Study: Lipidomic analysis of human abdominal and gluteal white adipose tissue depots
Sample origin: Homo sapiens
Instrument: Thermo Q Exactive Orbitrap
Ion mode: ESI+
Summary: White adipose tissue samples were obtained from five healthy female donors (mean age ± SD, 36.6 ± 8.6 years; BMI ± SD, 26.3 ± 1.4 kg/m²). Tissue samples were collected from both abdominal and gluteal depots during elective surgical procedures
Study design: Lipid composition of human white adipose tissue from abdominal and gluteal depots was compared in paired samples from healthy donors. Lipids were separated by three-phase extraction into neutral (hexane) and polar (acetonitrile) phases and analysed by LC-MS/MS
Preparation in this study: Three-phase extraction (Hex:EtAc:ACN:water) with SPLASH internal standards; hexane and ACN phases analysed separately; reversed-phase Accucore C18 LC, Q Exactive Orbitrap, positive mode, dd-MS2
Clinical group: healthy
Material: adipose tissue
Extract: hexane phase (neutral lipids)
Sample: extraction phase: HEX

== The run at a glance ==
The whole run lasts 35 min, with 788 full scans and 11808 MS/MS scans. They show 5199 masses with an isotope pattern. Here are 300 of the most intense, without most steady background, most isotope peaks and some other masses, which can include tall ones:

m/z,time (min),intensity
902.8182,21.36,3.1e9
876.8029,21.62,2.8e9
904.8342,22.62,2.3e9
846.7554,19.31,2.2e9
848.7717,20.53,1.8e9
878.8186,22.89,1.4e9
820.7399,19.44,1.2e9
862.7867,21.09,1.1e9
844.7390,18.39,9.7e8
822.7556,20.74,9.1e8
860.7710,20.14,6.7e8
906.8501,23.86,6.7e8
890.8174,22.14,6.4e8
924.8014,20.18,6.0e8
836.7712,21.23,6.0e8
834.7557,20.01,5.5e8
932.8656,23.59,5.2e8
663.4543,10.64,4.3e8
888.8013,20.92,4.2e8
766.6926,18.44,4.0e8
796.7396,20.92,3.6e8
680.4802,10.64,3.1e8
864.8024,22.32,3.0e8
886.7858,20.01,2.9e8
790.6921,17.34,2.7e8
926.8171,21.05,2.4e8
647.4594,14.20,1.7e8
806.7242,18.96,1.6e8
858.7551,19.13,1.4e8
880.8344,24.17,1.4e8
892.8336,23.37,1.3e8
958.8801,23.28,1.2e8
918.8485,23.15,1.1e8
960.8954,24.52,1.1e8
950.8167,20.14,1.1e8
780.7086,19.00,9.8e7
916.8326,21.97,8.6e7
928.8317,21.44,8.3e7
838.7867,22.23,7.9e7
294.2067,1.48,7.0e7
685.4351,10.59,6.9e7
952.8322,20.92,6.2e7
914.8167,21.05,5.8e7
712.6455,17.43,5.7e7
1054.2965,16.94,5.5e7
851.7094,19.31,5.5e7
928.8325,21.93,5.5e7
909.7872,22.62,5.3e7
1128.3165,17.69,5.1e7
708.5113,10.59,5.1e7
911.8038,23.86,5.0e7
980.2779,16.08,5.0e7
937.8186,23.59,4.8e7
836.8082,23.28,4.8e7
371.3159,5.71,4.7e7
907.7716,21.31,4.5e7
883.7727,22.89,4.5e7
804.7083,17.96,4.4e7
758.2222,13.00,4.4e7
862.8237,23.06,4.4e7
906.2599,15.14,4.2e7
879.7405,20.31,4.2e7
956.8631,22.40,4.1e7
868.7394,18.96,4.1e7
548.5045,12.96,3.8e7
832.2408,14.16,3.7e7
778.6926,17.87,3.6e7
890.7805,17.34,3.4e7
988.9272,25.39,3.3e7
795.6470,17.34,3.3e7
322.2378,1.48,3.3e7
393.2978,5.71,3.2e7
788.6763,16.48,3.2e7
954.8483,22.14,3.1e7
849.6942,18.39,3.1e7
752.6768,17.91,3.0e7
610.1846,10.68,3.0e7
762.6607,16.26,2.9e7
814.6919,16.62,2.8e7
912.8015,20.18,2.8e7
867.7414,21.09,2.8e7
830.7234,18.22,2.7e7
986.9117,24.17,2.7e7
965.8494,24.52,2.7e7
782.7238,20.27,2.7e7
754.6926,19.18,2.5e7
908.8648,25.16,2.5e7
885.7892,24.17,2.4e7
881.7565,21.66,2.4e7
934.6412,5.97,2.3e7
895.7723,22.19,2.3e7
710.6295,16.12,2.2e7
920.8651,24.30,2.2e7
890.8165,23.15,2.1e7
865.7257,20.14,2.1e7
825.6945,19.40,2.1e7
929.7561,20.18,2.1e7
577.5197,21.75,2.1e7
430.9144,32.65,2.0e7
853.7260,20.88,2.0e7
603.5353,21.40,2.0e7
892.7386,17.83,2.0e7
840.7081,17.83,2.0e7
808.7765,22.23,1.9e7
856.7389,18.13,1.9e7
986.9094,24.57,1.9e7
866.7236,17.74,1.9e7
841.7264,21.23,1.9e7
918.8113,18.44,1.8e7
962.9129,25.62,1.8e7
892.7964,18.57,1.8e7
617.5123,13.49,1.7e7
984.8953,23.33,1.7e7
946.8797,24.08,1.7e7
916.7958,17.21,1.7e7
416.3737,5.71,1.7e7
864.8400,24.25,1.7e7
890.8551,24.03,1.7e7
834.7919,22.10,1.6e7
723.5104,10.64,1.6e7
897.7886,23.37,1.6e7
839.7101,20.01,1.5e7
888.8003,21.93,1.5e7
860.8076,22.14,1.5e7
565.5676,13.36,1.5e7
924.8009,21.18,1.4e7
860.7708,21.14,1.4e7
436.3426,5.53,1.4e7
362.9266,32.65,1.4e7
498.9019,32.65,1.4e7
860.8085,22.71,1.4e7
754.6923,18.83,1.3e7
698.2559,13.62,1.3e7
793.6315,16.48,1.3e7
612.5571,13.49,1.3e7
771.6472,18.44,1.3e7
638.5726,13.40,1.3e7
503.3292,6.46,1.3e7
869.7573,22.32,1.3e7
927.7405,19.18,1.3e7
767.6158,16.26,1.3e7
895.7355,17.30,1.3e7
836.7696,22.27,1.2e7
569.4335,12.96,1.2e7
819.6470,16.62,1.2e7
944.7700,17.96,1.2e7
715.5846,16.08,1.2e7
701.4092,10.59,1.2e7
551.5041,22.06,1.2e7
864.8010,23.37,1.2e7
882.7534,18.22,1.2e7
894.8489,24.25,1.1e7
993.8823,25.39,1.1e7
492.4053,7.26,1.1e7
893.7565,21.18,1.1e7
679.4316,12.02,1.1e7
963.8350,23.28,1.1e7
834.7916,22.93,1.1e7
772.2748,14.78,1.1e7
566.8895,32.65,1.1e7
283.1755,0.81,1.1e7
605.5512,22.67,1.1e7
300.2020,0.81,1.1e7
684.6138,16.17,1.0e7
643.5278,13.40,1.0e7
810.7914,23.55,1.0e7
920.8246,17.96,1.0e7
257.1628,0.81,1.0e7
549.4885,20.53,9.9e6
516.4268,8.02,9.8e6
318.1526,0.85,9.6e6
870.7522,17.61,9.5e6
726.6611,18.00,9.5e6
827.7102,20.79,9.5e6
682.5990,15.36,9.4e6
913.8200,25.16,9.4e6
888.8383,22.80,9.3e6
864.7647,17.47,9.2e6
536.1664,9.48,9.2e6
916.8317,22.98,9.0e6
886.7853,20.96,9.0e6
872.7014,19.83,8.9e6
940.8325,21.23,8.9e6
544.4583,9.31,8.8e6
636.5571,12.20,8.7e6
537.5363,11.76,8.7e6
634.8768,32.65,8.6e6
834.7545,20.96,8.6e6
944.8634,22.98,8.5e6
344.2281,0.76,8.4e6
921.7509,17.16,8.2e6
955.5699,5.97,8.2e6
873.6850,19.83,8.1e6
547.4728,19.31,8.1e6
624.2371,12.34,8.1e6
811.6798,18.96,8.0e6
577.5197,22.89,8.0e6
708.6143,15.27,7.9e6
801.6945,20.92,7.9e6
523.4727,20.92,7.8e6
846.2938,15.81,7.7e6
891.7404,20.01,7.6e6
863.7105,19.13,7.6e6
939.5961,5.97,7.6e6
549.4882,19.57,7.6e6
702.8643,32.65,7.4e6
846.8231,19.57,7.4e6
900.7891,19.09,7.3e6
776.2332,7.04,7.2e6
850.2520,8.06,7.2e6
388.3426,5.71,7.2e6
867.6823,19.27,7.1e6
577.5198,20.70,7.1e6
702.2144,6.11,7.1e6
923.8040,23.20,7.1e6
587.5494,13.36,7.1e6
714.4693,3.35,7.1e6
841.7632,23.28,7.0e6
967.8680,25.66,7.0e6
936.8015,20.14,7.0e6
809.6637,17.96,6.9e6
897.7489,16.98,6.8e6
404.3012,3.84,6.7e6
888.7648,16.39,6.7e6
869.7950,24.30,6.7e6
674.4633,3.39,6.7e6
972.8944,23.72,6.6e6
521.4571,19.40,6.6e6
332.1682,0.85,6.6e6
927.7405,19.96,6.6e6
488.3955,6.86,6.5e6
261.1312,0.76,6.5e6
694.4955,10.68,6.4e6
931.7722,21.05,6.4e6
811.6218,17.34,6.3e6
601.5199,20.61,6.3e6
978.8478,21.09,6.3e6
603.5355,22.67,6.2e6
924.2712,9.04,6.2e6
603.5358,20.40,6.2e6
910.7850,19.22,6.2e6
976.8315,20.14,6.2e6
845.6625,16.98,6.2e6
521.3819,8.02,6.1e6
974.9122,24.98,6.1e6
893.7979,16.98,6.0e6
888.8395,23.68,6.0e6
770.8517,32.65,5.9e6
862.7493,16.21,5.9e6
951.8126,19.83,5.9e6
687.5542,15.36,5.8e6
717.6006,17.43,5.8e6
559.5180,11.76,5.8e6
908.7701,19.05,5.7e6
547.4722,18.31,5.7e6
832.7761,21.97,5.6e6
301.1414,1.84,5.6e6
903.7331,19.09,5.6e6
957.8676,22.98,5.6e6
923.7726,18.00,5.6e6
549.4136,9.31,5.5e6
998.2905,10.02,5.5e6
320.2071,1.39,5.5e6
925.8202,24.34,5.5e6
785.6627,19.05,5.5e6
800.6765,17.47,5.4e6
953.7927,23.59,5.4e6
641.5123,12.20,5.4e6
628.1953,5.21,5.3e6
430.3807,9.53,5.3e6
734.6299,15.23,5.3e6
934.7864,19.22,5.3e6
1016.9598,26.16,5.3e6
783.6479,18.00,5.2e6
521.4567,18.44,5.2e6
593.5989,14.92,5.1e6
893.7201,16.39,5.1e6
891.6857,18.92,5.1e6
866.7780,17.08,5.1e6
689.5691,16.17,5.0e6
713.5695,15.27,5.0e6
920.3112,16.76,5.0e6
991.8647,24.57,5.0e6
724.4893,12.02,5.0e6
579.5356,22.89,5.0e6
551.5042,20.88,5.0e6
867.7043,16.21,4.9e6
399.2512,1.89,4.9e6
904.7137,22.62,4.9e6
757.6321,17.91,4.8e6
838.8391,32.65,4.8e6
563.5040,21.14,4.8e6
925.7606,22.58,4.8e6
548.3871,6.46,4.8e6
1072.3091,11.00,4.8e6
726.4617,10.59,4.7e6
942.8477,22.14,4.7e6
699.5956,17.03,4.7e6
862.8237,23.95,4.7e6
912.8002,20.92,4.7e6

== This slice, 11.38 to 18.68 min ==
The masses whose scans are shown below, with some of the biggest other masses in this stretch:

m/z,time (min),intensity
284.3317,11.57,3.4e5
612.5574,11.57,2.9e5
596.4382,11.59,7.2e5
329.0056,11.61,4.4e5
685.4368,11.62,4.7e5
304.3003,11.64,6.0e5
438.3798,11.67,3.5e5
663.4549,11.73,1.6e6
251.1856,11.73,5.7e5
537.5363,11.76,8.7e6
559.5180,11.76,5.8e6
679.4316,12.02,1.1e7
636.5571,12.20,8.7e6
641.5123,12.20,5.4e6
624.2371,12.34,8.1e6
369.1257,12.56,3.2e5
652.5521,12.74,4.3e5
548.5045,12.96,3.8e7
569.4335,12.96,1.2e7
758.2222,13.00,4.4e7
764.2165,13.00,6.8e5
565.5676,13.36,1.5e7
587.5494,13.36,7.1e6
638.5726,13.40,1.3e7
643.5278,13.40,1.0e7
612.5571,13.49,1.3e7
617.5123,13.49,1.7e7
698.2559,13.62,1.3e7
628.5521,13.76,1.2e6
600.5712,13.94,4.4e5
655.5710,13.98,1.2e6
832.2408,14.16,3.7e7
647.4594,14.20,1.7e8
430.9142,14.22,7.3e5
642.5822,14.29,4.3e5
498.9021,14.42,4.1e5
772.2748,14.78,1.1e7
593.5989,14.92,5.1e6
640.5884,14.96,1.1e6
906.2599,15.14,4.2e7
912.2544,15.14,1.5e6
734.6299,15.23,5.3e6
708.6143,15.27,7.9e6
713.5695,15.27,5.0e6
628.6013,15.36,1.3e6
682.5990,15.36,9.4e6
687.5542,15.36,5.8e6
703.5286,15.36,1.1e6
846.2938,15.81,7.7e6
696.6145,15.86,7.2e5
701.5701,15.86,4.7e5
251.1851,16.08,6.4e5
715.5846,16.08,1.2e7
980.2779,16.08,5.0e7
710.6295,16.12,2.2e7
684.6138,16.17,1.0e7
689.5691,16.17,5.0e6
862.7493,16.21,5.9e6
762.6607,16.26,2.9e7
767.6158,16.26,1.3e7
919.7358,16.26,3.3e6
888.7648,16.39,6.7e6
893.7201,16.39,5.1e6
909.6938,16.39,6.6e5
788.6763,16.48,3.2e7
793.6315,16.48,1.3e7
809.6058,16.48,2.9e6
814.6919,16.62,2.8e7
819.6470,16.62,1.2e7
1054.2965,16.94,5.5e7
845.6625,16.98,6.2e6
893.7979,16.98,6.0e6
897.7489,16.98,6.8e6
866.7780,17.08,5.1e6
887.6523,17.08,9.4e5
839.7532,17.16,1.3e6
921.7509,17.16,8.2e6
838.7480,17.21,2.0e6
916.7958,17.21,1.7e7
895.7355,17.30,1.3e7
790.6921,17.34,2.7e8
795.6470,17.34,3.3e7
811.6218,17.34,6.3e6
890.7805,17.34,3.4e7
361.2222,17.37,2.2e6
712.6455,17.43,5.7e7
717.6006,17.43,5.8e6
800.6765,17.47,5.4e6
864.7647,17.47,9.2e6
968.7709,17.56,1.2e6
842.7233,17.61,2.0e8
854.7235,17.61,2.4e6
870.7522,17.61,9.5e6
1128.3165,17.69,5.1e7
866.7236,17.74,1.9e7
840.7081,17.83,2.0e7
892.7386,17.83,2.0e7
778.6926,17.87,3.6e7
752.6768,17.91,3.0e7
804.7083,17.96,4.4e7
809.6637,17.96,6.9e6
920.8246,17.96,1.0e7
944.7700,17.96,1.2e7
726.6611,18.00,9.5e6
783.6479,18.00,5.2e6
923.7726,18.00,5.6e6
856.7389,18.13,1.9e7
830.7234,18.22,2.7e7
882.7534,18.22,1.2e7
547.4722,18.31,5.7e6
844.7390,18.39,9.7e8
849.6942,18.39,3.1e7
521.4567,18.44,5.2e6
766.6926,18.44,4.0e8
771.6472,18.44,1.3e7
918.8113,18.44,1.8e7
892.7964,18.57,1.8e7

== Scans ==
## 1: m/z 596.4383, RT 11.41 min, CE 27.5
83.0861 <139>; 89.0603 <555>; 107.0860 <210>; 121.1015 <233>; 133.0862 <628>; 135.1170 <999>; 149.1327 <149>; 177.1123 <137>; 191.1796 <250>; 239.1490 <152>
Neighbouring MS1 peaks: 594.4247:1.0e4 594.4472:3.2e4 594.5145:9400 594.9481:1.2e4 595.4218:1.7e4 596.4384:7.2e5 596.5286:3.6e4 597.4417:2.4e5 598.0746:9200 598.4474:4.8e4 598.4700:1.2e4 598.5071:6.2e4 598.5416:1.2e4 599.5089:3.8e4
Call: Tentative composition C30H62NO10+. (p = 0.52).
Peaks: 83.0861 = C6H11+; 89.0603 = C4H9O2+; 107.0860 = C8H11+; 133.0862 = C6H13O3+; 149.1327 = C11H17+; 177.1123 = C8H17O4+; 191.1796 = C14H23+; 239.1490 = C10H23O6+

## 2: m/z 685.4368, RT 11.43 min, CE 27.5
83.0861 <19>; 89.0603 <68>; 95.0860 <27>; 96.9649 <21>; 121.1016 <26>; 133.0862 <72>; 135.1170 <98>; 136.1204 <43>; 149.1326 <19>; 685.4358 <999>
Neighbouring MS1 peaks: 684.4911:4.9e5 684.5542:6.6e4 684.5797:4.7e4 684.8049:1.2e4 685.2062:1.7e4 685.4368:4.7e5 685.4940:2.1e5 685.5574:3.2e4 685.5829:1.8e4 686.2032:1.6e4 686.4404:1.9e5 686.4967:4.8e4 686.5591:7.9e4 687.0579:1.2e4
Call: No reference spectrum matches. No formula scored well. Fragments with one fitting formula: 149.1326 C11H17+, 133.0862 C6H13O3+, 95.0860 C7H11+, 89.0603 C4H9O2+, 83.0861 C6H11+.

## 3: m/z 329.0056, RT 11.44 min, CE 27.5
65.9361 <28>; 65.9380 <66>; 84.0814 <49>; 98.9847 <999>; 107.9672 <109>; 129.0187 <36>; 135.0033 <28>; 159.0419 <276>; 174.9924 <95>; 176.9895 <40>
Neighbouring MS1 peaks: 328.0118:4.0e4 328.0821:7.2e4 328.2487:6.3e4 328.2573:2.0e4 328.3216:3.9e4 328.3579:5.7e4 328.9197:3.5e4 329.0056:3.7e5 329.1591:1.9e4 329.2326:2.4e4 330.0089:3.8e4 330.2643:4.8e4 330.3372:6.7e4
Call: Tentative composition C9H19Cl3O4P+. The selected precursor is its M+2 isotope peak.

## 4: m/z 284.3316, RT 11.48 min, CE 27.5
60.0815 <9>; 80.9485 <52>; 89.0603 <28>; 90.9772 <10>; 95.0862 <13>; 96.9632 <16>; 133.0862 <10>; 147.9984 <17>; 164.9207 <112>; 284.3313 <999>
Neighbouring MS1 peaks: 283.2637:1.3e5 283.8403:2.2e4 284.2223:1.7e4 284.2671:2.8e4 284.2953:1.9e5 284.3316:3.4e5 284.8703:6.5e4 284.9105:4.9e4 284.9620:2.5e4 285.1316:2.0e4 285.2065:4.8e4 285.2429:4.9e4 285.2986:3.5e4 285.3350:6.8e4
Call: Tentative composition C19H42N+. The call may need more than this one scan. The spectrum may be mixed.

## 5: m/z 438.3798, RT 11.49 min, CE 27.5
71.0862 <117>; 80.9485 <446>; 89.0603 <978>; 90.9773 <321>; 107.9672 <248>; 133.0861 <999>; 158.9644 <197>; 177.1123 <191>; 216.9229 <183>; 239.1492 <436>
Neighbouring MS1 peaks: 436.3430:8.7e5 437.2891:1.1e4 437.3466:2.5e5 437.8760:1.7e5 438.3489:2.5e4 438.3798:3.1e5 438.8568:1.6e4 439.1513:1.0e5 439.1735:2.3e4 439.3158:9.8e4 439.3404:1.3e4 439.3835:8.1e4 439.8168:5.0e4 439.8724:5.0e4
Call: C23H52NO6+; most likely C23H48O6 as [M+NH4]+. No structure assigned. (p = 0.90).
Peaks: 71.0862 = C5H11+; 239.1492 = C10H23O6+

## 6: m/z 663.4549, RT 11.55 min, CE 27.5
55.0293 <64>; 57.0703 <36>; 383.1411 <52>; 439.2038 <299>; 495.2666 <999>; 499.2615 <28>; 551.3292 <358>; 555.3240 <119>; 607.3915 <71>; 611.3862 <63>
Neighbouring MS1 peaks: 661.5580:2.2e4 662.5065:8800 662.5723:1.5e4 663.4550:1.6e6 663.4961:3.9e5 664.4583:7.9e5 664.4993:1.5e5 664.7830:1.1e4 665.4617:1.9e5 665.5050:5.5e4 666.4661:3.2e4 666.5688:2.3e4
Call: [M+H]+, C42H63O4P, CC(C)(C)c1ccc(OP(=O)(Oc2ccc(C(C)(C)C)cc2C(C)(C)C)Oc2ccc(C(C)(C)C)cc2C(C)(C)C)c(C(C)(C)C)c1, Tris(2,4-di-tert-butylphenyl)phosphate [level 2].
Peaks: 383.1411 = C22H24O4P+; 439.2038 = C26H32O4P+; 495.2666 = C30H40O4P+; 551.3292 = C34H48O4P+; 607.3915 = C38H56O4P+

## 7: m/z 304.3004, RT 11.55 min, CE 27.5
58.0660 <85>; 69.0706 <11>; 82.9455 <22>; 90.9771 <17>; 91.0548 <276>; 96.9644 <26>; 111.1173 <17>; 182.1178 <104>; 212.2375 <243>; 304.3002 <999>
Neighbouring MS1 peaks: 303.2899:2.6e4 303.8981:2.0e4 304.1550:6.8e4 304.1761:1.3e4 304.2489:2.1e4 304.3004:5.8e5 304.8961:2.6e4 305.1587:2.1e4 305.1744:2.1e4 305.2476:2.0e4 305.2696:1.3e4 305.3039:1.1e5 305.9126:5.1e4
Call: Benzododecinium, CCCCCCCCCCCC[N+](C)(C)Cc1ccccc1 or a close isomer (C21H38N, [M]+). (p = 0.99).
Peaks: 58.0660 = C3H8N+; 91.0548 = C7H7+; 111.1173 = C8H15+; 212.2375 = C14H30N+; 304.3002 = C21H38N+ precursor

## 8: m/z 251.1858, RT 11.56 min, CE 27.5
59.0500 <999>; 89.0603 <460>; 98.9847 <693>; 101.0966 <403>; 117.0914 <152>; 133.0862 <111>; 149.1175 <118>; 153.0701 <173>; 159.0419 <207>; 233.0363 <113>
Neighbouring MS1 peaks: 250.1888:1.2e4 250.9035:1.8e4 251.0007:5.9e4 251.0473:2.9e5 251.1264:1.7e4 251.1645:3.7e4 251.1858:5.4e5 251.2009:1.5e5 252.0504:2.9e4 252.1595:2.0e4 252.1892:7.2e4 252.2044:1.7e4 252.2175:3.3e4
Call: C12H27O5+; most likely C12H26O5 as [M+H]+. No structure assigned. (p = 0.96).
Peaks: 59.0500 = C3H7O+; 89.0603 = C4H9O2+; 101.0966 = C6H13O+; 117.0914 = C6H13O2+; 133.0862 = C6H13O3+; 149.1175 = C7H17O3+

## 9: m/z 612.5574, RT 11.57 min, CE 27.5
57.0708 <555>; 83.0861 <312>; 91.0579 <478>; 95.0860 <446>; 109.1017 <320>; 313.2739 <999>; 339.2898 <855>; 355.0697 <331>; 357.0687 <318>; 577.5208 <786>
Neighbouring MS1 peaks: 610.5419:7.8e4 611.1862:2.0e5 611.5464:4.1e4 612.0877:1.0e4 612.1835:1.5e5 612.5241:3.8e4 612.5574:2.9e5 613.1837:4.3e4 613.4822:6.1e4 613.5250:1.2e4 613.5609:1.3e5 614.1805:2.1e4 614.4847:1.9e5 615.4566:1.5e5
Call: Tentative composition C37H74NO5+. (p = 0.83).
Peaks: 57.0708 = C4H9+; 83.0861 = C6H11+; 95.0860 = C7H11+; 109.1017 = C8H13+; 313.2739 = C19H37O3+; 339.2898 = C21H39O3+; 577.5208 = C37H69O4+

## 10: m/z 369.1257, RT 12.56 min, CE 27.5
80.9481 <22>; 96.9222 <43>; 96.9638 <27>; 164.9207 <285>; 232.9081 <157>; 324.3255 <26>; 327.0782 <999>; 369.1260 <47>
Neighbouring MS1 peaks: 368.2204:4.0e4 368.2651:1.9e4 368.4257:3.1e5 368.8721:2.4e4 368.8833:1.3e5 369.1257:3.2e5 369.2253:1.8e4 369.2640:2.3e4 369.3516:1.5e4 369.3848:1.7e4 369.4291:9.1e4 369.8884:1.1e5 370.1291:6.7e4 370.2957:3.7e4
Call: C21H22O4P+; most likely C21H21O4P as [M+H]+. No structure assigned. The spectrum may be mixed.

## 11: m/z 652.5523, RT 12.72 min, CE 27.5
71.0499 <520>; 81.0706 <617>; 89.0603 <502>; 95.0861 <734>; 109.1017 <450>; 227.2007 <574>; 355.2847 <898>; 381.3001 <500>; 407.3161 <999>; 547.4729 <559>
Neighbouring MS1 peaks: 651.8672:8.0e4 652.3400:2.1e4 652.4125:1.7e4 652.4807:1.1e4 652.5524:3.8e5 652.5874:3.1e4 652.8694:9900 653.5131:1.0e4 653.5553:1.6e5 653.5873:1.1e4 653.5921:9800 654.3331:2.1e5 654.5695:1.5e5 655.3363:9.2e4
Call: The ion is C39H74NO6+. (p = 0.97). Class: Glycerolipids.
Peaks: 71.0499 = C4H7O+; 81.0706 = C6H9+; 95.0861 = C7H11+; 109.1017 = C8H13+; 227.2007 = C14H27O2+; 355.2847 = C21H39O4+; 407.3161 = C25H43O4+; 547.4729 = C35H63O4+

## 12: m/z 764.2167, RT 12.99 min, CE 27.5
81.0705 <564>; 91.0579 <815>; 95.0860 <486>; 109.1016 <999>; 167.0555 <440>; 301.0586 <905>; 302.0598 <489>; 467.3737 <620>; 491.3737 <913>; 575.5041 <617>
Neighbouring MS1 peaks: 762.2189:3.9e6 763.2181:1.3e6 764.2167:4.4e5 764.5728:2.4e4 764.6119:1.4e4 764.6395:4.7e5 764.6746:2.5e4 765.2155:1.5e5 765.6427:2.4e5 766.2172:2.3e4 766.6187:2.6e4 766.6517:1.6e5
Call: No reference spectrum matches. No formula scored well. Fragments with one fitting formula: 109.1016 C8H13+, 95.0860 C7H11+, 81.0705 C6H9+. The spectrum may be mixed.

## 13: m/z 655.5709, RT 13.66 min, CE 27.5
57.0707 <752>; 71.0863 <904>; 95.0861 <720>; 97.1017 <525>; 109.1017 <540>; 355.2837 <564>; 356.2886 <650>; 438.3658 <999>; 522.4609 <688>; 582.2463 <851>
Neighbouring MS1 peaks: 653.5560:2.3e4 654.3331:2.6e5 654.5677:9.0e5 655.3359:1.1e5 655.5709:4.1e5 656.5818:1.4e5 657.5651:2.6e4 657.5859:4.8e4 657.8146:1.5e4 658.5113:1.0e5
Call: Tentative composition C39H76NO6+. The selected precursor is its M+1 isotope peak. (p = 0.90)

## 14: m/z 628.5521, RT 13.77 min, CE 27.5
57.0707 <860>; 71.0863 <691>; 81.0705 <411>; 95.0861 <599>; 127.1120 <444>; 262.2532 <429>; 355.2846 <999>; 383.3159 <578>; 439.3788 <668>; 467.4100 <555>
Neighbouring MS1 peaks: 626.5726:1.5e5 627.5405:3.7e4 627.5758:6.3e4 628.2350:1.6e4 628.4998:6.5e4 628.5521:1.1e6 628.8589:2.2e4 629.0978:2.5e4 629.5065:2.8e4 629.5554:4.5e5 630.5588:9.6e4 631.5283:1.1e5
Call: The ion is C37H74NO6+. (p = 1.00).
Peaks: 57.0707 = C4H9+; 71.0863 = C5H11+; 81.0705 = C6H9+; 95.0861 = C7H11+; 127.1120 = C8H15O+; 262.2532 = C18H32N+; 355.2846 = C21H39O4+; 383.3159 = C23H43O4+; 439.3788 = C27H51O4+; 467.4100 = C29H55O4+

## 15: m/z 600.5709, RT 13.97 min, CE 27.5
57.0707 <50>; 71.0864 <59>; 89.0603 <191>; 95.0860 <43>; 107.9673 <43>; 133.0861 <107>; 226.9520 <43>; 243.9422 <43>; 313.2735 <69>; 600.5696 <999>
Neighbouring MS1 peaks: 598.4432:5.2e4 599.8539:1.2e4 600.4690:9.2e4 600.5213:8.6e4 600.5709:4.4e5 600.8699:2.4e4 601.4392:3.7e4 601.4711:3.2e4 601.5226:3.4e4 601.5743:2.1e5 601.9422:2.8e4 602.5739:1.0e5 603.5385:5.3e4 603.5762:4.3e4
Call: The ion is C38H75NNaO2+. Another ion of the same compound would help confirm this. (p = 0.92).
Peaks: 57.0707 = C4H9+; 71.0864 = C5H11+; 95.0860 = C7H11+; 600.5696 = C38H75NNaO2+ precursor

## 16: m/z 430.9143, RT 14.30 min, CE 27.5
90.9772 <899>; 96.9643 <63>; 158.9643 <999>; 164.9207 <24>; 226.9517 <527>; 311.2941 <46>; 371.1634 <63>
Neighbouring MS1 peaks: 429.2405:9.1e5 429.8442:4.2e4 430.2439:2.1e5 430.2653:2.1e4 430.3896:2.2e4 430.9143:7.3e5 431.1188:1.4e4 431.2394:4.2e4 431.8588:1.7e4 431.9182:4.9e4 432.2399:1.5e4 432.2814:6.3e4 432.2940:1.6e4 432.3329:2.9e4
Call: Likely salt cluster ion. (p = 0.84)

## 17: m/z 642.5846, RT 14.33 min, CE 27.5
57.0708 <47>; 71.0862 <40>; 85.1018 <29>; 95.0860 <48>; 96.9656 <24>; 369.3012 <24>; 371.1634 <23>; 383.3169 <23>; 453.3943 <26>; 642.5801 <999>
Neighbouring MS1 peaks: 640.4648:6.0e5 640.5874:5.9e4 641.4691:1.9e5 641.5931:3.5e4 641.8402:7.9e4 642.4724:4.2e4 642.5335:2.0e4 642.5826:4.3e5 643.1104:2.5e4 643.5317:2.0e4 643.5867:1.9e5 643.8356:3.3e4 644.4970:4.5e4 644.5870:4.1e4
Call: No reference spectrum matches. No formula scored well. Fragments with one fitting formula: 95.0860 C7H11+, 85.1018 C6H13+, 71.0862 C5H11+.

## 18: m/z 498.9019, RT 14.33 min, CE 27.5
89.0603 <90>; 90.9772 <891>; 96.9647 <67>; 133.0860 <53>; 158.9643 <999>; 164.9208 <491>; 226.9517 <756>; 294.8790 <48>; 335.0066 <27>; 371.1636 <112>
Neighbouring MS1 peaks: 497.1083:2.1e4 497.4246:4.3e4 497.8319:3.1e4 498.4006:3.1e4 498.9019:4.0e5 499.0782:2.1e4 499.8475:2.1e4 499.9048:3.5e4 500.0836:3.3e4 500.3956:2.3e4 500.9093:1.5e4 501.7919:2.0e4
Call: Likely salt cluster ion. (p = 0.80)

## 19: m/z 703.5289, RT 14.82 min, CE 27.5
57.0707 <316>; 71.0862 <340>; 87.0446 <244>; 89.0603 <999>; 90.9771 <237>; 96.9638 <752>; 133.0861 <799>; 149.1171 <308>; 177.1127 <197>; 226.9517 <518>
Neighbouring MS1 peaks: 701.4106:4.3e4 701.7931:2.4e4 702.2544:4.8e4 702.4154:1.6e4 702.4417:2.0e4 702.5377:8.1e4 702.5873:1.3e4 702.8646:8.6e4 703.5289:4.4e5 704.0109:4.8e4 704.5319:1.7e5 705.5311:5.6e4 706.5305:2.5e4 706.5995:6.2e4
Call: Tentative composition C41H76KO6+.
Peaks: 57.0707 = C4H9+; 71.0862 = C5H11+; 87.0446 = C4H7O2+; 149.1171 = C7H17O3+

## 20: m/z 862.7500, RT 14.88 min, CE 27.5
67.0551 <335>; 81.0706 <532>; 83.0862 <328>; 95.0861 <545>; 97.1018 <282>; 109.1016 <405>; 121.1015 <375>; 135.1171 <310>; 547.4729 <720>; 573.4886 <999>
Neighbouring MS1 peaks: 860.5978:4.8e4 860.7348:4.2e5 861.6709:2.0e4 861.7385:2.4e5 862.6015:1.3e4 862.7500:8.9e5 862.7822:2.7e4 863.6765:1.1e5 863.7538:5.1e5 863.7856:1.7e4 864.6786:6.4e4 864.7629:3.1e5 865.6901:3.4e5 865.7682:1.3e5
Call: Tentative composition C53H100NO7+.
Peaks: 67.0551 = C5H7+; 81.0706 = C6H9+; 83.0862 = C6H11+; 95.0861 = C7H11+; 97.1018 = C7H13+; 109.1016 = C8H13+; 547.4729 = C35H63O4+; 573.4886 = C37H65O4+

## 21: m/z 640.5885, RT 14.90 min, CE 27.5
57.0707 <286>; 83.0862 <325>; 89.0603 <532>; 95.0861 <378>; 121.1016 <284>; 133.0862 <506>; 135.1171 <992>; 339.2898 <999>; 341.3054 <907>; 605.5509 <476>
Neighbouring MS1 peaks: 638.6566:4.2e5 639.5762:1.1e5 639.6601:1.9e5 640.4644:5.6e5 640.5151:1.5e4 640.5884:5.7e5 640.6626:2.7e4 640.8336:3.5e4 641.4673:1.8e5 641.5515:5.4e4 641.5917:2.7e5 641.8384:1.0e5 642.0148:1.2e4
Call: C39H78NO5+; most likely C39H74O5 as [M+NH4]+. No structure assigned. (p = 0.99). Class: Glycerolipids.
Peaks: 57.0707 = C4H9+; 83.0862 = C6H11+; 95.0861 = C7H11+; 339.2898 = C21H39O3+; 341.3054 = C21H41O3+; 605.5509 = C39H73O4+

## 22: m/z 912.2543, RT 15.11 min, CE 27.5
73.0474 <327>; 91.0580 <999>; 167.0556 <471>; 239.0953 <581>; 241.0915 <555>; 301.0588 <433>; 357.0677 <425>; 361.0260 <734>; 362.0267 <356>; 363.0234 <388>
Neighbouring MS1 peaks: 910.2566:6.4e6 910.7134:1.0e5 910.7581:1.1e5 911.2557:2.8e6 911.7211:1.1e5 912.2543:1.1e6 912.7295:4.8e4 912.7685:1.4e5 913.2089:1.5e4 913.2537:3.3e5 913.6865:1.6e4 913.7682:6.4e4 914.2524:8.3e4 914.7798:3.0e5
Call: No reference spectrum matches. No formula scored well.

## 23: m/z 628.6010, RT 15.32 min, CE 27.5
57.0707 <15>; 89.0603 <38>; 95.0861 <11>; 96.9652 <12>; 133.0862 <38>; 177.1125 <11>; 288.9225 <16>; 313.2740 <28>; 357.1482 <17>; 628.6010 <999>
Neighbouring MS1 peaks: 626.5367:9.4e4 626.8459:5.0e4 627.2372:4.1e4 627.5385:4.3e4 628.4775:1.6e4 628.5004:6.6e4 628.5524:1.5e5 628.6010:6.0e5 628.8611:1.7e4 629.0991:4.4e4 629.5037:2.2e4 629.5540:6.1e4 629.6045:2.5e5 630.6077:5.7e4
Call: The ion is C40H79NNaO2+. Another ion of the same compound would help confirm this. (p = 0.98).
Peaks: 57.0707 = C4H9+; 95.0861 = C7H11+; 628.6010 = C40H79NNaO2+ precursor

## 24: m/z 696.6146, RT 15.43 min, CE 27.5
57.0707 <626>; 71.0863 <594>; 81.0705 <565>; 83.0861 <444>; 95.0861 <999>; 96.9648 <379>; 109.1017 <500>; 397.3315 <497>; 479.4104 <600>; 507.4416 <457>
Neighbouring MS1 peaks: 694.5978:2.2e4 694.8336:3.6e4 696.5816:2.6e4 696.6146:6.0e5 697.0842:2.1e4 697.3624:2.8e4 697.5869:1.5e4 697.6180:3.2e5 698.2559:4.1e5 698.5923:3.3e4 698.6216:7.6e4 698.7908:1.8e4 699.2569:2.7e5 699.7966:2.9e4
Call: Level 3: TG 39:1 | C42H78O6 | [M+NH4]+. Only the total of carbons and double bonds is known.
Peaks: 57.0707 = C4H9+; 71.0863 = C5H11+; 81.0705 = C6H9+; 83.0861 = C6H11+; 95.0861 = C7H11+; 109.1017 = C8H13+; 397.3315 = C24H45O4+; 479.4104 = C30H55O4+; 507.4416 = C32H59O4+

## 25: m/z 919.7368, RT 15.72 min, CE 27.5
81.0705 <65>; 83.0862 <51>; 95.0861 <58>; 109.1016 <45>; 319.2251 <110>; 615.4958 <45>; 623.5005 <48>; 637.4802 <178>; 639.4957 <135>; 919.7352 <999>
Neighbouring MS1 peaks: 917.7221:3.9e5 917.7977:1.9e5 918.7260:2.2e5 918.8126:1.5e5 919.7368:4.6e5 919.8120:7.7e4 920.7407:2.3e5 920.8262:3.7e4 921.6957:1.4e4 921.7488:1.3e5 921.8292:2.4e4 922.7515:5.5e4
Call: Tentative composition C57H100NaO7+. (p = 0.88). Class: Glycerolipids.
Peaks: 81.0705 = C6H9+; 83.0862 = C6H11+; 95.0861 = C7H11+; 109.1016 = C8H13+; 319.2251 = C18H32NaO3+; 919.7352 = C57H100NaO7+ precursor

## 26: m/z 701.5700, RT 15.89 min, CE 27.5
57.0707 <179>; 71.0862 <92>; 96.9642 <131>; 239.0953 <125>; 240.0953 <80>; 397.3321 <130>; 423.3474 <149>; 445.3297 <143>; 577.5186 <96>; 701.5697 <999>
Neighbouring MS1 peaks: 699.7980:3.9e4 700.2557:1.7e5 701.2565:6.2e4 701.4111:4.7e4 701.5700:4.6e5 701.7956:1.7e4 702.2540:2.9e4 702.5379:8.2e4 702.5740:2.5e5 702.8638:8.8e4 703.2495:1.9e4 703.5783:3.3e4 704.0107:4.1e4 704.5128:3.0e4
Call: This mass peaks at the same time as that of scan 24, and together they fit one molecule, C42H78O6, as [M+NH4]+ there and [M+Na]+ here. The ion is then C42H78NaO6+.
Peaks: 57.0707 = C4H9+; 71.0862 = C5H11+; 397.3321 = C24H45O4+; 445.3297 = C26H46NaO4+; 577.5186 = C35H70NaO4+; 701.5697 = C42H78NaO6+ precursor

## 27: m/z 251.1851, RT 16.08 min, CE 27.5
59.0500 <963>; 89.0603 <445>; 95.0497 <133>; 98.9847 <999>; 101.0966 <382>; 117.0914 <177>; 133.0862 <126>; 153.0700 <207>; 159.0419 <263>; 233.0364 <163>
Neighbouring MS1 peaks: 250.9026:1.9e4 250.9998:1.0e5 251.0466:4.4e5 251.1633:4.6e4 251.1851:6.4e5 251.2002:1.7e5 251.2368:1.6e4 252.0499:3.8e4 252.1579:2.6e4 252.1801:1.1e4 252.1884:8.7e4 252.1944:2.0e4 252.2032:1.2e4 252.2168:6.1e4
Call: C12H27O5+; most likely C12H26O5 as [M+H]+. No structure assigned. (p = 0.95) The spectrum may be mixed.
Peaks: 59.0500 = C3H7O+; 89.0603 = C4H9O2+; 95.0497 = C6H7O+; 101.0966 = C6H13O+; 117.0914 = C6H13O2+; 133.0862 = C6H13O3+
Candidates for C12H26O5 [M+H]+, with the chance of each: Tetrapropylene glycol, CC(O)COC(C)COC(C)COC(C)CO: 0.31; 1-[2-[2-(2-hydroxypropoxy)propoxy]propoxy]propan-2-ol, CC(O)COCC(C)OCC(C)OCC(C)O: 0.06; 3-[3-[3-(3-hydroxypropoxy)propoxy]propoxy]propan-1-ol, OCCCOCCCOCCCOCCCO: 0.05; CC(O)COC(C)COCC(C)OCC(C)O: 0.03; something else: 0.55

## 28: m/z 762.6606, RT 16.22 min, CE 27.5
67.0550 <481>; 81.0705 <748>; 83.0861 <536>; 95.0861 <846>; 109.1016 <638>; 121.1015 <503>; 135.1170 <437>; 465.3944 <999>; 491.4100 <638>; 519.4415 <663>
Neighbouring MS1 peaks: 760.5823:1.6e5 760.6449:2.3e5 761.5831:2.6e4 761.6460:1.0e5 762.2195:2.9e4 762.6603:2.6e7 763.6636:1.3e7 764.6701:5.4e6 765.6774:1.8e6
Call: [M+NH4]+ of TG 44:3, C47H84O6 (rule-based lipid annotation).
Peaks: 67.0550 = C5H7+; 81.0705 = C6H9+; 83.0861 = C6H11+; 95.0861 = C7H11+; 109.1016 = C8H13+; 465.3944 = C29H53O4+; 491.4100 = C31H55O4+; 519.4415 = C33H59O4+

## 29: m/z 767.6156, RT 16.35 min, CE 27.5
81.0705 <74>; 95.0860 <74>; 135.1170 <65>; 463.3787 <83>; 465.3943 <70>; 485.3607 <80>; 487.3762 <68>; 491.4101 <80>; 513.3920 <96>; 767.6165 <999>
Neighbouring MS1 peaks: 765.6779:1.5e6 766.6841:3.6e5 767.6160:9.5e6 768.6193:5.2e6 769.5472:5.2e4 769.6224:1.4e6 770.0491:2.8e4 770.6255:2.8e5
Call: Appears at about the same time as scan 28, and the two masses fit one molecule, C47H84O6, as [M+NH4]+ there and [M+Na]+ here. That would make the ion C47H84NaO6+.
Peaks: 81.0705 = C6H9+; 95.0860 = C7H11+; 485.3607 = C29H50NaO4+; 487.3762 = C29H52NaO4+; 513.3920 = C31H54NaO4+; 767.6165 = C47H84NaO6+ precursor

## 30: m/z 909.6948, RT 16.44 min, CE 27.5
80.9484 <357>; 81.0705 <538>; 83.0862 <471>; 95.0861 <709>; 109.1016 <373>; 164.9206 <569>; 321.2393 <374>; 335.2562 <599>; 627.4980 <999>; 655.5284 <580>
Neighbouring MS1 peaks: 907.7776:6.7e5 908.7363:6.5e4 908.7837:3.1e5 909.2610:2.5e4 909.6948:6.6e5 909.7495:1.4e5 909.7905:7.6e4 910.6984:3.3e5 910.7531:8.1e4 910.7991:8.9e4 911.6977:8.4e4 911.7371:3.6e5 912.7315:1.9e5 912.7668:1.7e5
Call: Tentative composition C55H98KO7+.
Peaks: 81.0705 = C6H9+; 83.0862 = C6H11+; 95.0861 = C7H11+; 109.1016 = C8H13+; 627.4980 = C35H72KO6+; 655.5284 = C37H76KO6+

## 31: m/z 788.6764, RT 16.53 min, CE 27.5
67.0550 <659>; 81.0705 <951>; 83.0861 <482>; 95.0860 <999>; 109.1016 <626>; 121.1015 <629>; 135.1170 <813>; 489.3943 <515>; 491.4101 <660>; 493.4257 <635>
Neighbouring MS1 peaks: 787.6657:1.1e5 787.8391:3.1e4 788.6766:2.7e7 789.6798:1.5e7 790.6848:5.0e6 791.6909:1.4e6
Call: Lipid: TG 46:4 (C49H86O6, [M+NH4]+).
Peaks: 67.0550 = C5H7+; 81.0705 = C6H9+; 83.0861 = C6H11+; 95.0860 = C7H11+; 109.1016 = C8H13+; 489.3943 = C31H53O4+; 491.4101 = C31H55O4+; 493.4257 = C31H57O4+

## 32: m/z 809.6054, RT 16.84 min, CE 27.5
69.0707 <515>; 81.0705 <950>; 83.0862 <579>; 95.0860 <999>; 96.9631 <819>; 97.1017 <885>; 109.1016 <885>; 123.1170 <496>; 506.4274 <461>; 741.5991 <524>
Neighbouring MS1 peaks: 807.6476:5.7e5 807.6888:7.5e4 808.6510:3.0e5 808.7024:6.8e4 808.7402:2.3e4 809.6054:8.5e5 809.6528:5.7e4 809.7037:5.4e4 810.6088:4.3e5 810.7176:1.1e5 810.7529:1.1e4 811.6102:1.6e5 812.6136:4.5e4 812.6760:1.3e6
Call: This mass peaks at the same time as that of scan 31, and together they fit one molecule, C49H86O6, as [M+NH4]+ there and [M+K]+ here. So this ion is probably C49H86KO6+.
Peaks: 69.0707 = C5H9+; 81.0705 = C6H9+; 83.0862 = C6H11+; 95.0860 = C7H11+; 97.1017 = C7H13+; 109.1016 = C8H13+; 506.4274 = C34H59K+•

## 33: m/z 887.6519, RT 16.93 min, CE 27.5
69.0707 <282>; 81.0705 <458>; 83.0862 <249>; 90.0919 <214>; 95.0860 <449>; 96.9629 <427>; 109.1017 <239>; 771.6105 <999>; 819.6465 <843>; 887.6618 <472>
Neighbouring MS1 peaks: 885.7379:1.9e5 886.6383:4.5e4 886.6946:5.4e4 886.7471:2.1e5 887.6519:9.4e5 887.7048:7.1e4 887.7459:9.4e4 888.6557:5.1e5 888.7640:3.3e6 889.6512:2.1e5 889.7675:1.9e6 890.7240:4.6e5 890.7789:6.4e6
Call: Tentative composition C55H92KO6+.
Peaks: 69.0707 = C5H9+; 81.0705 = C6H9+; 83.0862 = C6H11+; 95.0860 = C7H11+; 109.1017 = C8H13+; 771.6105 = C50H84KO3+; 887.6618 = C55H92KO6+ precursor

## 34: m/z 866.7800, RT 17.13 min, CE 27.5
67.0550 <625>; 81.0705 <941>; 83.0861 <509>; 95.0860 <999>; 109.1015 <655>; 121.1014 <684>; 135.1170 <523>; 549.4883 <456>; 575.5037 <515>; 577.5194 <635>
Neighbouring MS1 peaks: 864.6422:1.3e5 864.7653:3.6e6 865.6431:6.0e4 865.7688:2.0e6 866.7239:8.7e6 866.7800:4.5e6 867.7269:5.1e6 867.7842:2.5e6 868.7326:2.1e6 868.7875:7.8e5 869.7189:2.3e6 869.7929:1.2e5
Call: Tentative composition C53H104NO7+. The spectrum may be mixed.
Peaks: 67.0550 = C5H7+; 81.0705 = C6H9+; 83.0861 = C6H11+; 95.0860 = C7H11+; 109.1015 = C8H13+; 549.4883 = C35H65O4+; 577.5194 = C37H69O4+

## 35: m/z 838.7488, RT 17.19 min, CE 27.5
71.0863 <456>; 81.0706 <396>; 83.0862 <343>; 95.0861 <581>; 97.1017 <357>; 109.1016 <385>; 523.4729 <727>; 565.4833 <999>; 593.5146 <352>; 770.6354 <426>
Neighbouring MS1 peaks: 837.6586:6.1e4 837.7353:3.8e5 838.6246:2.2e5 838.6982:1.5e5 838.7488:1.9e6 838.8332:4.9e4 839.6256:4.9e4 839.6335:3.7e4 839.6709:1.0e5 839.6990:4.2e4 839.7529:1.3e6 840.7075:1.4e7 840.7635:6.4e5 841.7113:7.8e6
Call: Tentative composition C51H100NO7+.
Peaks: 71.0863 = C5H11+; 81.0706 = C6H9+; 83.0862 = C6H11+; 95.0861 = C7H11+; 97.1017 = C7H13+; 109.1016 = C8H13+; 523.4729 = C33H63O4+; 565.4833 = C35H65O5+; 593.5146 = C37H69O5+

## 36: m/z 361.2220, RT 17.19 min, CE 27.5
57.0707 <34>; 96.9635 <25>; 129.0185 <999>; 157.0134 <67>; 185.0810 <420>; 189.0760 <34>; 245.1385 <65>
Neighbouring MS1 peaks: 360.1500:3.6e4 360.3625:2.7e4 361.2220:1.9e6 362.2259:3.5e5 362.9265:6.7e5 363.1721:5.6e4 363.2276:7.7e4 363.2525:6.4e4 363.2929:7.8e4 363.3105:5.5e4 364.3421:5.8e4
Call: [M+H]+ of C18H32O7, probably Tributyl citrate, CCCCOC(=O)CC(O)(CC(=O)OCCCC)C(=O)OCCCC. (p = 0.83).
Peaks: 129.0185 = C5H5O4+; 157.0134 = C6H5O5+; 185.0810 = C9H13O4+; 245.1385 = C12H21O5+ (piece *C(O)(CC(=O)OCCCC)C(=O)OCCCC)
Candidates for C18H32O7 [M+H]+, with the chance of each: Tributyl citrate, CCCCOC(=O)CC(O)(CC(=O)OCCCC)C(=O)OCCCC: 0.83; tris(2-methylpropyl) 2-hydroxypropane-1,2,3-tricarboxylate, CC(C)COC(=O)CC(O)(CC(=O)OCC(C)C)C(=O)OCC(C)C: 0.05; something else: 0.12

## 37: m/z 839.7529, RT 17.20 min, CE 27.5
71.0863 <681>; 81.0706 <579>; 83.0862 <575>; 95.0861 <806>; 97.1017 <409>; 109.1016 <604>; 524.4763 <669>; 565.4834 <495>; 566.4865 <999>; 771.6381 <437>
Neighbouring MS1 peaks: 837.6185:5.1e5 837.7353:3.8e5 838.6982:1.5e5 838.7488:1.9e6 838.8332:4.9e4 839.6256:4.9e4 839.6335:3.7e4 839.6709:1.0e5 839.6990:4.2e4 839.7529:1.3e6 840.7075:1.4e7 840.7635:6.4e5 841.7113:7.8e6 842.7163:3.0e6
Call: Tentative composition C51H100NO7+. The selected precursor is its M+1 isotope peak. (p = 0.78)

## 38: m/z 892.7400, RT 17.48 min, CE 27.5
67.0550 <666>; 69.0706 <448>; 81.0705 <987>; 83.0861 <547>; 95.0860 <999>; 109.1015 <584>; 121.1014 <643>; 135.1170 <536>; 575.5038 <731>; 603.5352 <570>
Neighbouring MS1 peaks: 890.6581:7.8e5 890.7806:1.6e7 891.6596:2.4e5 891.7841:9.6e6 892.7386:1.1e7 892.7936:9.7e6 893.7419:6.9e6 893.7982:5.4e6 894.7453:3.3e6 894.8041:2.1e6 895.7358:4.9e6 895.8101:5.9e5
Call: Tentative composition C57H98NO6+.
Peaks: 67.0550 = C5H7+; 69.0706 = C5H9+; 81.0705 = C6H9+; 83.0861 = C6H11+; 95.0860 = C7H11+; 109.1015 = C8H13+; 575.5038 = C37H67O4+; 603.5352 = C39H71O4+

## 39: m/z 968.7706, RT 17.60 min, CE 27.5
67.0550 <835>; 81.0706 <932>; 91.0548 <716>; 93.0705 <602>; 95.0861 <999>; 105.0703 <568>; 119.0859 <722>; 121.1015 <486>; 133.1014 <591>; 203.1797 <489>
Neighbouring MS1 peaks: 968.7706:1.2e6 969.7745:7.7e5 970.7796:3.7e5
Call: Level 3: TG 60:12 | C63H98O6 | [M+NH4]+.
Peaks: 67.0550 = C5H7+; 81.0706 = C6H9+; 91.0548 = C7H7+; 93.0705 = C7H9+; 95.0861 = C7H11+; 105.0703 = C8H9+; 119.0859 = C9H11+; 133.1014 = C10H13+; 203.1797 = C15H23+

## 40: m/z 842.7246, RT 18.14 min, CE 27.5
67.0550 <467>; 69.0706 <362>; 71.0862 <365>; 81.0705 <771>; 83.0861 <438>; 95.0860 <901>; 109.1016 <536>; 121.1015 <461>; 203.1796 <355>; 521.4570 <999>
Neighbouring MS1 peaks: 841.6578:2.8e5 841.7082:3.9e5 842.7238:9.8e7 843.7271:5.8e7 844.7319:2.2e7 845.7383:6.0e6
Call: Tentative composition C53H96NO6+.
Peaks: 67.0550 = C5H7+; 69.0706 = C5H9+; 71.0862 = C5H11+; 81.0705 = C6H9+; 83.0861 = C6H11+; 95.0860 = C7H11+; 109.1016 = C8H13+; 203.1796 = C15H23+; 521.4570 = C33H61O4+

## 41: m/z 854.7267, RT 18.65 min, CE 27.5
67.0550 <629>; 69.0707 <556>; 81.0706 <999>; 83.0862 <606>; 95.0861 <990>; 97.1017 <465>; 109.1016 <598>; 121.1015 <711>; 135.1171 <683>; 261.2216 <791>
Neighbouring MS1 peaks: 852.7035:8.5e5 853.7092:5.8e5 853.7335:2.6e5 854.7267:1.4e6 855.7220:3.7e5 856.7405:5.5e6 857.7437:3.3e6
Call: C54H96NO6+; most likely C54H92O6 as [M+NH4]+. No structure assigned. This scan alone may not settle the call. (p = 0.91).
Peaks: 67.0550 = C5H7+; 69.0707 = C5H9+; 81.0706 = C6H9+; 83.0862 = C6H11+; 95.0861 = C7H11+; 97.1017 = C7H13+; 109.1016 = C8H13+; 261.2216 = C18H29O+

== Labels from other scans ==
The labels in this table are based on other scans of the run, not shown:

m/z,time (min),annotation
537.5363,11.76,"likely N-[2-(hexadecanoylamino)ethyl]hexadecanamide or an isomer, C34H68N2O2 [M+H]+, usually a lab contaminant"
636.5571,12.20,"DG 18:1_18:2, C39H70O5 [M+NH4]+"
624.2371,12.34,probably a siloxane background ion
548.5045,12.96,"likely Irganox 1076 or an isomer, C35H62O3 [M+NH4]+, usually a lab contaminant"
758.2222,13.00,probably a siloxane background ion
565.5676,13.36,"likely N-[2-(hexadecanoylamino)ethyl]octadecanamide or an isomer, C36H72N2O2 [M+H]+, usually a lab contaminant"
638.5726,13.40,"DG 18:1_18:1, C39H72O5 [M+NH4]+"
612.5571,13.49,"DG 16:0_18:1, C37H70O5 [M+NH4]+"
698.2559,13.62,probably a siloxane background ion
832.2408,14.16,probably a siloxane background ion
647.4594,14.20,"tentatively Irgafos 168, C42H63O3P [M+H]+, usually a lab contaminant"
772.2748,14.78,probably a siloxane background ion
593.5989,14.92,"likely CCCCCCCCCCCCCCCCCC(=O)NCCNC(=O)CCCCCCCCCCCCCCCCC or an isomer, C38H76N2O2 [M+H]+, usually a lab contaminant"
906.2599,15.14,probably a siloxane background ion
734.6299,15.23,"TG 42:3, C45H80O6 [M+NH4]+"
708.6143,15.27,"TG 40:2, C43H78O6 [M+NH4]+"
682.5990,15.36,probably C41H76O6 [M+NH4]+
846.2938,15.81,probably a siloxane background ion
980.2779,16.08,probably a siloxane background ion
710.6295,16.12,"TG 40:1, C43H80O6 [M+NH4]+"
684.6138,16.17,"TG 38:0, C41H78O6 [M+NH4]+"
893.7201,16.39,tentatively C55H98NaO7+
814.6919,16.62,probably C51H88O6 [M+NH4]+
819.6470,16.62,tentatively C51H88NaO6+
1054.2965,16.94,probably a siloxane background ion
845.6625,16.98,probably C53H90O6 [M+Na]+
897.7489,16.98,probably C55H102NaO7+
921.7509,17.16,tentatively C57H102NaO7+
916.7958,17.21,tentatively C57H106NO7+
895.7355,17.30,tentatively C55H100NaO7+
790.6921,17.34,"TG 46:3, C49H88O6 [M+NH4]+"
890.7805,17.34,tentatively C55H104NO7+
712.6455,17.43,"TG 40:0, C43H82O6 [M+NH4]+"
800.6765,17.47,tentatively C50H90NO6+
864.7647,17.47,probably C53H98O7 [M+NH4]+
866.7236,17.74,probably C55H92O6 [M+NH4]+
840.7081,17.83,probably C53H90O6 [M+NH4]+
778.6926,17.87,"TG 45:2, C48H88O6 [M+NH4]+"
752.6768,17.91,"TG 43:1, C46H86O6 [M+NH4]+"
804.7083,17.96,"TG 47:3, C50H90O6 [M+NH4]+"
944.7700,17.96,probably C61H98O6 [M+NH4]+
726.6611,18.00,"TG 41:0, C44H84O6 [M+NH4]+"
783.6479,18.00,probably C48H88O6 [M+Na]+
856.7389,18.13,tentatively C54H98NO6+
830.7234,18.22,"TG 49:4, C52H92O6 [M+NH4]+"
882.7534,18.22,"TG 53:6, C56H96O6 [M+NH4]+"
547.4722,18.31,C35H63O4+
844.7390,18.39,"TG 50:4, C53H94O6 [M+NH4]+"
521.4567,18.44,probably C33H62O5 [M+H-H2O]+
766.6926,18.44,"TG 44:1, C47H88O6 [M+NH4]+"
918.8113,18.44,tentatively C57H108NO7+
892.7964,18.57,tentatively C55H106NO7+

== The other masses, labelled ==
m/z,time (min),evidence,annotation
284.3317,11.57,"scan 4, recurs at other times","tentatively C19H42N+ (the spectrum may be mixed) (perhaps background, or a peak's tail)"
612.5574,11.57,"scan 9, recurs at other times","tentatively C37H74NO5+ (perhaps background, or a peak's tail)"
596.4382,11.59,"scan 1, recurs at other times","tentatively C30H62NO10+ (perhaps background, or a peak's tail)"
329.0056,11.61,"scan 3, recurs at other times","perhaps an isotope peak of C9H19Cl3O4P+ (perhaps background, or a peak's tail)"
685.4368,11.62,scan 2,unlabelled
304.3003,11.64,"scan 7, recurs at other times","Benzododecinium or an isomer, C21H38N [M]+, usually a lab contaminant (perhaps background, or a peak's tail)"
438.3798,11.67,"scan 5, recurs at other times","probably C23H48O6 [M+NH4]+ (perhaps background, or a peak's tail)"
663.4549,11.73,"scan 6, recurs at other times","putatively Tris(2,4-di-tert-butylphenyl)phosphate, C42H63O4P [M+H]+, usually a lab contaminant (perhaps background, or a peak's tail)"
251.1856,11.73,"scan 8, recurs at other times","probably C12H26O5 [M+H]+ (perhaps background, or a peak's tail)"
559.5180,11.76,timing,"probably [M+Na]+ of the molecule that gives 537.5363 (likely N-[2-(hexadecanoylamino)ethyl]hexadecanamide or an isomer), usually a lab contaminant"
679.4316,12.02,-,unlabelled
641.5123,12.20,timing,probably [M+Na]+ of the molecule that gives 636.5571 (DG 18:1_18:2)
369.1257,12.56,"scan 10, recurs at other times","probably C21H21O4P [M+H]+ (the spectrum may be mixed) (perhaps background, or a peak's tail)"
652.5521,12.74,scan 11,C39H74NO6+
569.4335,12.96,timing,"probably [M+K]+ of the molecule that gives 548.5045 (likely Irganox 1076 or an isomer), usually a lab contaminant"
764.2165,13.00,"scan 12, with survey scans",probably an isotope peak of 762.2186
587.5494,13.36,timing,"probably [M+Na]+ of the molecule that gives 565.5676 (likely N-[2-(hexadecanoylamino)ethyl]octadecanamide or an isomer), usually a lab contaminant"
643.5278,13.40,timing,probably [M+Na]+ of the molecule that gives 638.5726 (DG 18:1_18:1)
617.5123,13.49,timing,probably [M+Na]+ of the molecule that gives 612.5571 (DG 16:0_18:1)
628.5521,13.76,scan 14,C37H74NO6+
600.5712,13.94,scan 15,probably C38H75NNaO2+
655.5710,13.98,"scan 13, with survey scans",probably an isotope peak of 654.5676
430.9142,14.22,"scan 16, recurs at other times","probably a salt cluster ion (perhaps background, or a peak's tail)"
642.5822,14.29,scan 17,unlabelled
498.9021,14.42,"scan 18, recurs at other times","probably a salt cluster ion (perhaps background, or a peak's tail)"
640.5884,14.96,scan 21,probably C39H74O5 [M+NH4]+
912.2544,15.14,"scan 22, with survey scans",probably an isotope peak of 909.2585
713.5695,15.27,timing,probably [M+Na]+ of the molecule that gives 708.6143 (TG 40:2)
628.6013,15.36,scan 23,probably C40H79NNaO2+
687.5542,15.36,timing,probably [M+Na]+ of the molecule that gives 682.5990 (C41H76O6)
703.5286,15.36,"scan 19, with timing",probably [M+K]+ of the molecule that gives 682.5990 (C41H76O6)
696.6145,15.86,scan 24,"TG 39:1, C42H78O6 [M+NH4]+"
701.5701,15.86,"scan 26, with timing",probably [M+Na]+ of the molecule that gives 696.6145 (TG 39:1)
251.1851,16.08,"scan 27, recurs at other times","probably C12H26O5 [M+H]+ (the spectrum may be mixed) (perhaps background, or a peak's tail)"
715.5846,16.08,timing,probably [M+Na]+ of the molecule that gives 710.6295 (TG 40:1)
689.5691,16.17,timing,probably [M+Na]+ of the molecule that gives 684.6138 (TG 38:0)
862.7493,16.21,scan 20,tentatively C53H100NO7+
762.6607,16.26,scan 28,"TG 44:3, C47H84O6 [M+NH4]+"
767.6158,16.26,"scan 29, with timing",probably [M+Na]+ of the molecule that gives 762.6607 (TG 44:3)
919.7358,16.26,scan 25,tentatively C57H100NaO7+
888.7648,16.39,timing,probably [M+NH4]+ of the molecule that gives 893.7201 (tentatively C55H98O7)
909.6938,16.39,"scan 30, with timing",probably [M+K]+ of the molecule that gives 893.7201 (tentatively C55H98O7)
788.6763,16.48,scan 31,"TG 46:4, C49H86O6 [M+NH4]+"
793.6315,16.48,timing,probably [M+Na]+ of the molecule that gives 788.6763 (TG 46:4)
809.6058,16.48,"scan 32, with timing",probably [M+K]+ of the molecule that gives 788.6763 (TG 46:4)
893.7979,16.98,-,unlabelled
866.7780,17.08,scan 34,tentatively C53H104NO7+ (the spectrum may be mixed)
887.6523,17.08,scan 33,tentatively C55H92KO6+
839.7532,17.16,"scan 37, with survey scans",probably an isotope peak of 838.7480
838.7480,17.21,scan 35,tentatively C51H100NO7+
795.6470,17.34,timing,probably [M+Na]+ of the molecule that gives 790.6921 (TG 46:3)
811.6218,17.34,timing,probably [M+K]+ of the molecule that gives 790.6921 (TG 46:3)
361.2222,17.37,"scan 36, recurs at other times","likely Tributyl citrate, C18H32O7 [M+H]+, usually a lab contaminant (perhaps background, or a peak's tail)"
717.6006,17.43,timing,probably [M+Na]+ of the molecule that gives 712.6455 (TG 40:0)
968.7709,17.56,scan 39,"TG 60:12, C63H98O6 [M+NH4]+"
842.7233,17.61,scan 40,tentatively C53H96NO6+
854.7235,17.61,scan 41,probably C54H92O6 [M+NH4]+
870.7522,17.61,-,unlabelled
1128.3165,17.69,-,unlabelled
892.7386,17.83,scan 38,tentatively C57H98NO6+
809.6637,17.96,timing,probably [M+Na]+ of the molecule that gives 804.7083 (TG 47:3)
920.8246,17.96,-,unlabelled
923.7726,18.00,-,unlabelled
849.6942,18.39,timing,probably [M+Na]+ of the molecule that gives 844.7390 (TG 50:4)
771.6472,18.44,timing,probably [M+Na]+ of the molecule that gives 766.6926 (TG 44:1)

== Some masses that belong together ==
- At 11.76 min, 2 masses probably come from one molecule, likely N-[2-(hexadecanoylamino)ethyl]hexadecanamide or an isomer (C34H68N2O2), usually a lab contaminant: 537.5363 [M+H]+ and 559.5180 [M+Na]+.
- At 12.20 min, 2 masses probably come from one molecule, DG 18:1_18:2 (C39H70O5): 636.5571 [M+NH4]+ and 641.5123 [M+Na]+.
- At 12.96 min, 2 masses probably come from one molecule, likely Irganox 1076 or an isomer (C35H62O3), usually a lab contaminant: 548.5045 [M+NH4]+ and 569.4335 [M+K]+.
- At 13.36 min, 2 masses probably come from one molecule, likely N-[2-(hexadecanoylamino)ethyl]octadecanamide or an isomer (C36H72N2O2), usually a lab contaminant: 565.5676 [M+H]+ and 587.5494 [M+Na]+.
- At 13.40 min, 2 masses probably come from one molecule, DG 18:1_18:1 (C39H72O5): 638.5726 [M+NH4]+ and 643.5278 [M+Na]+.
- At 13.49 min, 2 masses probably come from one molecule, DG 16:0_18:1 (C37H70O5): 612.5571 [M+NH4]+ and 617.5123 [M+Na]+.
- At 15.27 min, 2 masses probably come from one molecule, TG 40:2 (C43H78O6): 708.6143 [M+NH4]+ and 713.5695 [M+Na]+.
- At 15.36 min, 3 masses probably come from one molecule, C41H76O6: 682.5990 [M+NH4]+, 687.5542 [M+Na]+ and 703.5286 [M+K]+.
- At 15.86 min, 2 masses probably come from one molecule, TG 39:1 (C42H78O6): 696.6145 [M+NH4]+ and 701.5701 [M+Na]+.
- At 16.12 min, 2 masses probably come from one molecule, TG 40:1 (C43H80O6): 710.6295 [M+NH4]+ and 715.5846 [M+Na]+.
- At 16.17 min, 2 masses probably come from one molecule, TG 38:0 (C41H78O6): 684.6138 [M+NH4]+ and 689.5691 [M+Na]+.
- At 16.26 min, 2 masses probably come from one molecule, TG 44:3 (C47H84O6): 762.6607 [M+NH4]+ and 767.6158 [M+Na]+.
- At 16.39 min, 3 masses probably come from one molecule, C55H98O7: 893.7201 [M+Na]+, 888.7648 [M+NH4]+ and 909.6938 [M+K]+.
- At 16.48 min, 3 masses probably come from one molecule, TG 46:4 (C49H86O6): 788.6763 [M+NH4]+, 793.6315 [M+Na]+ and 809.6058 [M+K]+.
- At 17.34 min, 3 masses probably come from one molecule, TG 46:3 (C49H88O6): 790.6921 [M+NH4]+, 795.6470 [M+Na]+ and 811.6218 [M+K]+.
- At 17.43 min, 2 masses probably come from one molecule, TG 40:0 (C43H82O6): 712.6455 [M+NH4]+ and 717.6006 [M+Na]+.
- At 17.96 min, 2 masses probably come from one molecule, TG 47:3 (C50H90O6): 804.7083 [M+NH4]+ and 809.6637 [M+Na]+.
- At 18.39 min, 2 masses probably come from one molecule, TG 50:4 (C53H94O6): 844.7390 [M+NH4]+ and 849.6942 [M+Na]+.
- At 18.44 min, 2 masses probably come from one molecule, TG 44:1 (C47H88O6): 766.6926 [M+NH4]+ and 771.6472 [M+Na]+.